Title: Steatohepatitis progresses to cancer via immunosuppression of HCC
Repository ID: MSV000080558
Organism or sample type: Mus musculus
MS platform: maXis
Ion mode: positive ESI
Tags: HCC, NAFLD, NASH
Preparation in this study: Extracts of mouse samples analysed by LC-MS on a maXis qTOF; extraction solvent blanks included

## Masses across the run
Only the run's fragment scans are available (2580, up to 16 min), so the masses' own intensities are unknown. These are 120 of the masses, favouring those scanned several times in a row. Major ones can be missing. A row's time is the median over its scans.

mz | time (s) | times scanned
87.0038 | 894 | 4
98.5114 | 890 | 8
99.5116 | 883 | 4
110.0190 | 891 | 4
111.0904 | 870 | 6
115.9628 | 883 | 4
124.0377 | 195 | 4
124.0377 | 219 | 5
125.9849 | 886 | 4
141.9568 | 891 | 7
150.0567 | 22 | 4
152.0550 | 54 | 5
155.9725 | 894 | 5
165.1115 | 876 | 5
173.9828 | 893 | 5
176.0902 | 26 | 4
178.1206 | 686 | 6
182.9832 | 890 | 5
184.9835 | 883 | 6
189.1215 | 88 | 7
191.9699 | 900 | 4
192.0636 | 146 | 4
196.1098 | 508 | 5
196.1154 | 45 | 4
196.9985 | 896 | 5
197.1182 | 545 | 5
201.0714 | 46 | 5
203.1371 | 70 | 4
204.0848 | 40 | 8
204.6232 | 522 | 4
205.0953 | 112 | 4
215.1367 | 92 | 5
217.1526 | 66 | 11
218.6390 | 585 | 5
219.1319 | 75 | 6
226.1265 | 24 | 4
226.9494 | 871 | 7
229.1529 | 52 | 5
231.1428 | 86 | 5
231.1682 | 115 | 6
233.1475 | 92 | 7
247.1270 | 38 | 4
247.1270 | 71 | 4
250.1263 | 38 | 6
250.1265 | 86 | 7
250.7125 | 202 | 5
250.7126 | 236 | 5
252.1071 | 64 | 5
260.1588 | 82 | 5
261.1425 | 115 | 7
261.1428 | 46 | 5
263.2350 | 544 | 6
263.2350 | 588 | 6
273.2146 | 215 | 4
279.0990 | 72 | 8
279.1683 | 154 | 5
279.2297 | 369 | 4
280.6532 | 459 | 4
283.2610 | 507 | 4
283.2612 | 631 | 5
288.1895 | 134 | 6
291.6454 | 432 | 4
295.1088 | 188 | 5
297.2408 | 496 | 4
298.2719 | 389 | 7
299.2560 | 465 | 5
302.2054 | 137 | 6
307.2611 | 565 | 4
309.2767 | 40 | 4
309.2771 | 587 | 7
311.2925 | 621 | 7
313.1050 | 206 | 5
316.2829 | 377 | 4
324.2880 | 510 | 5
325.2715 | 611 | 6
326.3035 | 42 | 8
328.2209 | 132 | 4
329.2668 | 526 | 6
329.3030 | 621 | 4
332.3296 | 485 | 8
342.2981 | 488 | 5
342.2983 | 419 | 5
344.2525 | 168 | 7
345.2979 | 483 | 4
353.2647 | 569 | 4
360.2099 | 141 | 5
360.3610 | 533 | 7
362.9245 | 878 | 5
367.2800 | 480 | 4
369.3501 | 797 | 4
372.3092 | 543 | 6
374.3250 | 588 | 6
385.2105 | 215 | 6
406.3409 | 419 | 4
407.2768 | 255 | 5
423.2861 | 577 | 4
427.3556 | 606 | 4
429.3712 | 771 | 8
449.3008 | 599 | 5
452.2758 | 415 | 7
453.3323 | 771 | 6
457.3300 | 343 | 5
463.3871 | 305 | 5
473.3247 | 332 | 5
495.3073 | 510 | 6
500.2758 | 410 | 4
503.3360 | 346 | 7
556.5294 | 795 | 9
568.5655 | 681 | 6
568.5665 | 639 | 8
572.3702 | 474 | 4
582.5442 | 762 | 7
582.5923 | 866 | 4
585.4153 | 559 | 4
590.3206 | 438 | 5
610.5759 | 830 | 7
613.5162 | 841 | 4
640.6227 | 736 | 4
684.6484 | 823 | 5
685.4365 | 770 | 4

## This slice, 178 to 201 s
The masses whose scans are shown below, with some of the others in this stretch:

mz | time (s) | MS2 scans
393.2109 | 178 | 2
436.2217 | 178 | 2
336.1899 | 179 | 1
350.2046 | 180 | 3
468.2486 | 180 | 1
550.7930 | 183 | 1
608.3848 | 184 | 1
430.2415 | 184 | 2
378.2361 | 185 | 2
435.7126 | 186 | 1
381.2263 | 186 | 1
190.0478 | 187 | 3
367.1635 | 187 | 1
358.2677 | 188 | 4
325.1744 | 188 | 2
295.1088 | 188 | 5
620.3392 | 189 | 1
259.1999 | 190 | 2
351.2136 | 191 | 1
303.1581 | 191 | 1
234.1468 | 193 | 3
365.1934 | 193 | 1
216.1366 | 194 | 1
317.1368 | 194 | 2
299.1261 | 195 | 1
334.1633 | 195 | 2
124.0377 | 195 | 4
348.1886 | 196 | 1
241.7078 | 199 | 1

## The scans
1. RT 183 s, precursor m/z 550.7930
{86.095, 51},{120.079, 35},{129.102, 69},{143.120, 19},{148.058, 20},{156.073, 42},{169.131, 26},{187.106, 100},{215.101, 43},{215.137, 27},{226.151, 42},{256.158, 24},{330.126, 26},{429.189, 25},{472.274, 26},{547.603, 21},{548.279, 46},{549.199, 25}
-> Low-mass fragments fit 129.102 C6H13N2O+, 86.095 C5H12N+. No formula scored well. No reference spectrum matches.

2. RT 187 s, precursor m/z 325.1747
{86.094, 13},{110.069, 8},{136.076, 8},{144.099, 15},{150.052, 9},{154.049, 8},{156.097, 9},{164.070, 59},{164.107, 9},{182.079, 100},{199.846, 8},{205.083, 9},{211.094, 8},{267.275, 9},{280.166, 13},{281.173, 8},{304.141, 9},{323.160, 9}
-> Ion formula probably C16H25N2O5+. This ion alone may not settle the call.
Fragment ions: 211.094 C11H15O4+ loss of C5H10N2O | 205.083 C12H13O3+ loss of C4H12N2O2 | 182.079 C9H12NO3+ loss of C7H13NO2 | 164.107 C10H14NO+ loss of C6H11NO4 | 164.070 C9H10NO2+ loss of C7H15NO3 | 154.049 C7H8NO3+ loss of C9H17NO2 | 150.052 C8H8NO2+ loss of C8H17NO3 | 136.076 C8H10NO+ loss of C8H15NO4

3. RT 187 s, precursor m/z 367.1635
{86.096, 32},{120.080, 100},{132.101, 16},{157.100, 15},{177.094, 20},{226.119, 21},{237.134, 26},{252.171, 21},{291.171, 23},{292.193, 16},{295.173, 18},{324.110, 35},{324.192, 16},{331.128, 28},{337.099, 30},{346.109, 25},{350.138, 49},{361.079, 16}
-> Ion formula probably C21H23N2O4+.
Fragment ions: 350.138 C21H20NO4+ loss of NH3 | 252.171 C18H22N+ loss of C3HNO4 | 226.119 C15H16NO+ loss of C6H7NO3 | 157.100 C12H13+ | 132.101 C6H14NO2+ | 120.080 C8H10N+ | 86.096 C5H12N+

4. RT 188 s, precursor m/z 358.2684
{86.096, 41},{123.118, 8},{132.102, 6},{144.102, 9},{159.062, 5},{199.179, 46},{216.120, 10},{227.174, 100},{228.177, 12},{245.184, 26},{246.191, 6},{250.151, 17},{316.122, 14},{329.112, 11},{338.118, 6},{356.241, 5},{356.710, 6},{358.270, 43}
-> C18H36N3O4+; most likely C18H35N3O4 as [M+H]+. No structure assigned.
Ranked candidates for C18H35N3O4 [M+H]+: 0.14 Leu-leu-leu, CC(C)CC(N)C(=O)NC(CC(C)C)C(=O)NC(CC(C)C)C(=O)O | 0.04 Ile-Ile-Ile, CCC(C)C(N)C(=O)NC(C(=O)NC(C(=O)O)C(C)CC)C(C)CC | 0.03 Ile-Leu-Leu, CCC(C)C(N)C(=O)NC(CC(C)C)C(=O)NC(CC(C)C)C(=O)O | 0.03 Leu-Ile-Leu, CCC(C)C(NC(=O)C(N)CC(C)C)C(=O)NC(CC(C)C)C(=O)O | 0.76 not listed
Fragment ions: 358.270 C18H36N3O4+ precursor | 245.184 C12H25N2O3+ loss of C6H11NO | 227.174 C12H23N2O2+ loss of C6H13NO2 | 216.120 C10H18NO4+ loss of C8H18N2 | 199.179 C11H23N2O+ loss of C7H13NO3 | 132.102 C6H14NO2+ | 86.096 C5H12N+

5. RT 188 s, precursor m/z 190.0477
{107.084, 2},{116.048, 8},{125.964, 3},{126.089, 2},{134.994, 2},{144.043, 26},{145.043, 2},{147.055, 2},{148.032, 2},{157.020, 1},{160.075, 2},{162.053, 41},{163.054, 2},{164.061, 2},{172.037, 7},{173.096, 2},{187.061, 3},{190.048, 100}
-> Tentatively Kynurenic acid, O=C(O)c1cc(=O)c2ccccc2[nH]1 (C10H7NO3, [M+H]+).
Ranked candidates for C10H7NO3 [M+H]+: 0.68 Kynurenic acid, O=C(O)c1cc(=O)c2ccccc2[nH]1 | 0.05 8-hydroxy-2-quinolinecarboxylic acid, O=C(O)c1ccc2cccc(O)c2n1 | 0.27 not listed
Fragment ions: 190.048 C10H8NO3+ precursor | 172.037 C10H6NO2+ loss of H2O | 162.053 C9H8NO2+ loss of CO | 144.043 C9H6NO+ loss of CH2O2 | 116.048 C8H6N+ loss of C2H2O3

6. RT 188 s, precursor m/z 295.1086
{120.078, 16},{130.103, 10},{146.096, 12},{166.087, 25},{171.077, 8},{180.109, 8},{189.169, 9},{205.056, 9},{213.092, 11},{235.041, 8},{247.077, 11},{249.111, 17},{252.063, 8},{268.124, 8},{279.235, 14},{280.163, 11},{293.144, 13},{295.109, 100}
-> Composition C14H19N2O3S+; not identified further. A better scan would help confirm this.

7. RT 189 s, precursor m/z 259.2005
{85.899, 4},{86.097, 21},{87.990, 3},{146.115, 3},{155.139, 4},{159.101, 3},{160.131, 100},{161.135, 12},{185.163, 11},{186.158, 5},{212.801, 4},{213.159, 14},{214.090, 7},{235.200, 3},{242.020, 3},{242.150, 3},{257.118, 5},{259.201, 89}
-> C13H27N2O3+; most likely C13H26N2O3 as [M+H]+. No structure assigned.
Fragment ions: 259.201 C13H27N2O3+ precursor | 213.159 C11H21N2O2+ loss of C2H6O | 185.163 C10H21N2O+ loss of C3H6O2 | 160.131 C8H18NO2+ loss of C5H9NO | 86.097 C5H12N+ loss of C8H15NO3

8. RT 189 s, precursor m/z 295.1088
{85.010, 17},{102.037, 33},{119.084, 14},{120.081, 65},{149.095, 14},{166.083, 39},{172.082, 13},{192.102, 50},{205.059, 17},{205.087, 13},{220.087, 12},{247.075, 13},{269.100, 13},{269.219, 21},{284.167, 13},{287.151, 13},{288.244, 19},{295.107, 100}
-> Ion formula probably C14H19N2O3S+. A better scan would help confirm this.

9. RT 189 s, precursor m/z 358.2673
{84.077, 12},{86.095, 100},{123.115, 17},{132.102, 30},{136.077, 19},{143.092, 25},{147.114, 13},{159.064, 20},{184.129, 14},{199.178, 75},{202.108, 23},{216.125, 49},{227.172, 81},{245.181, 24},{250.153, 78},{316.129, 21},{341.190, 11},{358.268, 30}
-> C18H36N3O4+; most likely C18H35N3O4 as [M+H]+. No structure assigned.
Fragment ions: 358.268 C18H36N3O4+ precursor | 227.172 C12H23N2O2+ loss of C6H13NO2 | 199.178 C11H23N2O+ loss of C7H13NO3 | 159.064 C7H11O4+ loss of C11H25N3 | 147.114 C11H15+ | 132.102 C6H14NO2+ | 123.115 C9H15+ | 86.095 C5H12N+

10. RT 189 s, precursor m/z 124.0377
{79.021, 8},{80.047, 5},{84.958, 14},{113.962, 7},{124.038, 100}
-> Composition C6H6NO2+; not identified further. A better scan would help confirm this.

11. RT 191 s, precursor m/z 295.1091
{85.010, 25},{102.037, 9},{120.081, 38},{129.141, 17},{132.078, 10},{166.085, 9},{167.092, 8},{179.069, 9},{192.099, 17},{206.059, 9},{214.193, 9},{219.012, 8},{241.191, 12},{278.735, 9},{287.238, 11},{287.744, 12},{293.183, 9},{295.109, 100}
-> Ion formula probably C14H19N2O3S+. A better scan would help confirm this.

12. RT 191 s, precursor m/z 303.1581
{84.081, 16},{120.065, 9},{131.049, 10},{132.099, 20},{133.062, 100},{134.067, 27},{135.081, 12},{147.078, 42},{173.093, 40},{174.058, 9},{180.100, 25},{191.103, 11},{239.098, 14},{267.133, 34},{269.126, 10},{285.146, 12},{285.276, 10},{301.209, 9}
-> Precursor loses H2O to 285.146. Low-mass fragments fit 84.081 C5H10N+. No formula scored well. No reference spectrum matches.

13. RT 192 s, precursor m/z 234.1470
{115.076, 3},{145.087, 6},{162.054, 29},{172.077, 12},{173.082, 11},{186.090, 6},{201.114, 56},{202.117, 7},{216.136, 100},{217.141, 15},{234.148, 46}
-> Composition C14H20NO2+; not identified further. Likely class: Indoles and derivatives.
Fragment ions: 234.148 C14H20NO2+ precursor | 216.136 C14H18NO+ loss of H2O | 186.090 C12H12NO+ | 162.054 C9H8NO2+ loss of C5H12

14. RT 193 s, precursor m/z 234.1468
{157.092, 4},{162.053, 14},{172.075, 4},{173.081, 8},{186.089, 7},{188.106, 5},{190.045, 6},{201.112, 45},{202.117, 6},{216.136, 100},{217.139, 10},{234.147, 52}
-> Composition C14H20NO2+; not identified further.
Fragment ions: 234.147 C14H20NO2+ precursor | 216.136 C14H18NO+ loss of H2O | 188.106 C12H14NO+ loss of C2H6O | 186.089 C12H12NO+ | 162.053 C9H8NO2+ loss of C5H12

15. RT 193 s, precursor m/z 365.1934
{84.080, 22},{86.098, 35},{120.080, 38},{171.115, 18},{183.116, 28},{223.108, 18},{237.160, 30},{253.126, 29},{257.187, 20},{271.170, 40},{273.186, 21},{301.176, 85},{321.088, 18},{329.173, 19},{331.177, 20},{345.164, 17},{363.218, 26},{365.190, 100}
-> Precursor loses 2 H2O to 329.173, CH2O2 + H2O to 301.176. Low-mass fragments fit 120.080 C8H10N+, 84.080 C5H10N+. No formula scored well. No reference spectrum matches.

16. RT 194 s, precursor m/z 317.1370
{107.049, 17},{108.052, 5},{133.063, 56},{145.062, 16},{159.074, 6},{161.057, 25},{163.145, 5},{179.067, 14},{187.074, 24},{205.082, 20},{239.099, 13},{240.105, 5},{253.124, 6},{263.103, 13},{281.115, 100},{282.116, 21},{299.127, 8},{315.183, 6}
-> C18H21O5+; most likely C18H20O5 as [M+H]+. No structure assigned.
Fragment ions: 299.127 C18H19O4+ loss of H2O | 281.115 C18H17O3+ loss of 2 H2O | 263.103 C18H15O2+ loss of 3 H2O | 205.082 C12H13O3+ loss of C6H8O2 | 187.074 C12H11O2+ loss of C6H10O3 | 161.057 C10H9O2+ loss of C8H12O3 | 133.063 C9H9O+ loss of C9H12O4 | 107.049 C7H7O+

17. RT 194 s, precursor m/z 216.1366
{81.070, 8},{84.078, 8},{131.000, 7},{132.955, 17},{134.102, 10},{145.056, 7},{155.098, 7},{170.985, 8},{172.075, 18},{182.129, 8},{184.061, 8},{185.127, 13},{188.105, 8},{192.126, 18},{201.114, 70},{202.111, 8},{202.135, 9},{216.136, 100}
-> Ion formula probably C14H18NO+.

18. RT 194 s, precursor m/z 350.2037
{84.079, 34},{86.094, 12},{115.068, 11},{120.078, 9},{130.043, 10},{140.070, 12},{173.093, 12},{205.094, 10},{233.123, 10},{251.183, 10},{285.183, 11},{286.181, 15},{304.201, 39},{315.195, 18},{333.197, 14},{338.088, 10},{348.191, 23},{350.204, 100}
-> Ion formula probably C18H28N3O4+. A better scan would help confirm this.

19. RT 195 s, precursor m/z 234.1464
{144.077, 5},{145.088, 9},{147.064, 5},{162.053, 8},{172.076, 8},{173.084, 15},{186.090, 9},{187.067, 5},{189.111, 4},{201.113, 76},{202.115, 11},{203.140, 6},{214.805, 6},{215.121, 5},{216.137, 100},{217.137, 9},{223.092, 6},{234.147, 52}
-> Composition C14H20NO2+; not identified further. Likely class: Indoles and derivatives. A better scan would help confirm this.
Fragment ions: 234.147 C14H20NO2+ precursor | 216.137 C14H18NO+ loss of H2O | 186.090 C12H12NO+ | 162.053 C9H8NO2+ loss of C5H12

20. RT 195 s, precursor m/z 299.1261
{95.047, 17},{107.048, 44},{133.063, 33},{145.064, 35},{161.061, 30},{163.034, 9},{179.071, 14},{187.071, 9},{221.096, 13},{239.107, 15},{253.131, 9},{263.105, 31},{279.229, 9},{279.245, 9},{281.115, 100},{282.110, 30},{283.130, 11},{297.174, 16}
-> Comes out with scan 16, and the two masses fit one molecule, C18H20O5, as [M+H]+ there and [M+H-H2O]+ here. From this scan alone: [M+H]+ of C18H18O4; a weak lead is Enterolactone, O=C1OCC(Cc2cccc(O)c2)C1Cc1cccc(O)c1 or something close to it.
Ranked candidates for C18H18O4 [M+H]+: 0.18 Enterolactone, O=C1OCC(Cc2cccc(O)c2)C1Cc1cccc(O)c1 | 0.82 not listed
Fragment ions: 281.115 C18H17O3+ loss of H2O | 263.105 C18H15O2+ loss of 2 H2O | 239.107 C16H15O2+ loss of C2H4O2 | 145.064 C10H9O+ loss of C8H10O3 | 133.063 C9H9O+ loss of C9H10O3 | 107.048 C7H7O+ loss of C11H12O3 | 95.047 C6H7O+

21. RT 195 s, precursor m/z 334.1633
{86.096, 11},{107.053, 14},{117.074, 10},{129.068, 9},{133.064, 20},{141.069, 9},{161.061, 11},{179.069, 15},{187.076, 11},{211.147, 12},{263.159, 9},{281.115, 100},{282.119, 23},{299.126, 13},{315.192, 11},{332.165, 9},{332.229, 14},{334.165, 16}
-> Elutes with scan 16, and the two masses fit one molecule, C18H20O5, as [M+H]+ there and [M+NH4]+ here. That would make the ion C18H24NO5+.
Fragment ions: 334.165 C18H24NO5+ precursor | 299.126 C18H19O4+ loss of H2O + NH3 | 281.115 C18H17O3+ loss of 2 H2O + NH3 | 211.147 C16H19+ loss of C2H5NO5 | 179.069 C10H11O3+ loss of C8H13NO2 | 141.069 C11H9+ loss of C7H15NO5 | 133.064 C9H9O+ | 129.068 C10H9+ | 86.096 C5H12N+

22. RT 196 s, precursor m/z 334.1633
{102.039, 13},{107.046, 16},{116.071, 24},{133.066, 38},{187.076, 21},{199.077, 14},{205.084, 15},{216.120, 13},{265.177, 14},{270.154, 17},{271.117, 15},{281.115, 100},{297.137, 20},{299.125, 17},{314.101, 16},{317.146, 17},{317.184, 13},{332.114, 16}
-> Appears at about the same time as scan 16, and the two masses fit one molecule, C18H20O5, as [M+H]+ there and [M+NH4]+ here. That would make the ion C18H24NO5+.

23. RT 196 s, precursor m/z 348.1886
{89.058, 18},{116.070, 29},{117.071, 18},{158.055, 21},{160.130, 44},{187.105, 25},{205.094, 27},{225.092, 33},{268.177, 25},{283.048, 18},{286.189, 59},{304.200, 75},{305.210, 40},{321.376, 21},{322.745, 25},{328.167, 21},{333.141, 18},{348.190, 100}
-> Low-mass fragments fit 116.070 C5H10NO2+, 89.058 C4H9O2+. No formula scored well. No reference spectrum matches.

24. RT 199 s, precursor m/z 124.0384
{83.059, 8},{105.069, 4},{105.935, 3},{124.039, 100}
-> Ion formula probably C6H6NO2+.

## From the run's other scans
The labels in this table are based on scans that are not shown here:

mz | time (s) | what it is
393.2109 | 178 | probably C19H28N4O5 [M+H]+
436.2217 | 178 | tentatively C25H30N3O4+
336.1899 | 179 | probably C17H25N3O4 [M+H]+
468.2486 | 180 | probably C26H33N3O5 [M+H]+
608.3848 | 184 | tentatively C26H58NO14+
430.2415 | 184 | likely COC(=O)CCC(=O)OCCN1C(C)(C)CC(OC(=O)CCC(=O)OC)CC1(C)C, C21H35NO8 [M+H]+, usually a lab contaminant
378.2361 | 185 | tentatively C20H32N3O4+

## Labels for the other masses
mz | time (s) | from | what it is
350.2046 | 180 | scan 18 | tentatively C18H28N3O4+
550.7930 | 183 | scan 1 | unassigned
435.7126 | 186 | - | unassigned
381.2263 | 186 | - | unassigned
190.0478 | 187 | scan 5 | tentatively Kynurenic acid, C10H7NO3 [M+H]+
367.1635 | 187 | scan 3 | tentatively C21H23N2O4+
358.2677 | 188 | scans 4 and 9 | probably C18H35N3O4 [M+H]+
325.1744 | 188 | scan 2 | tentatively C16H25N2O5+
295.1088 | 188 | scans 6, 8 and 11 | probably C14H19N2O3S+
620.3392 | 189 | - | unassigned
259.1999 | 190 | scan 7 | probably C13H26N2O3 [M+H]+
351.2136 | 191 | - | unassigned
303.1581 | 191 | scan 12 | unassigned
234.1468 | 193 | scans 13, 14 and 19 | C14H20NO2+
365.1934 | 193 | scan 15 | unassigned
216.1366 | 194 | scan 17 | tentatively C14H18NO+
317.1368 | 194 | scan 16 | probably C18H20O5 [M+H]+
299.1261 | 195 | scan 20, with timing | tentatively Enterolactone or an isomer, C18H18O4 [M+H]+, though it may just be [M+H-H2O]+ of the molecule that gives 317.1368 (C18H20O5)
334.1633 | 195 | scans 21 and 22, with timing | probably [M+NH4]+ of the molecule that gives 317.1368 (C18H20O5)
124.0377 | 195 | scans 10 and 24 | probably C6H6NO2+
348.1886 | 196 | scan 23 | unassigned
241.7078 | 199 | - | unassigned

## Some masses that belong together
- At 194 s, 2 masses probably come from one molecule, C18H20O5: 317.1368 [M+H]+ and 334.1633 [M+NH4]+.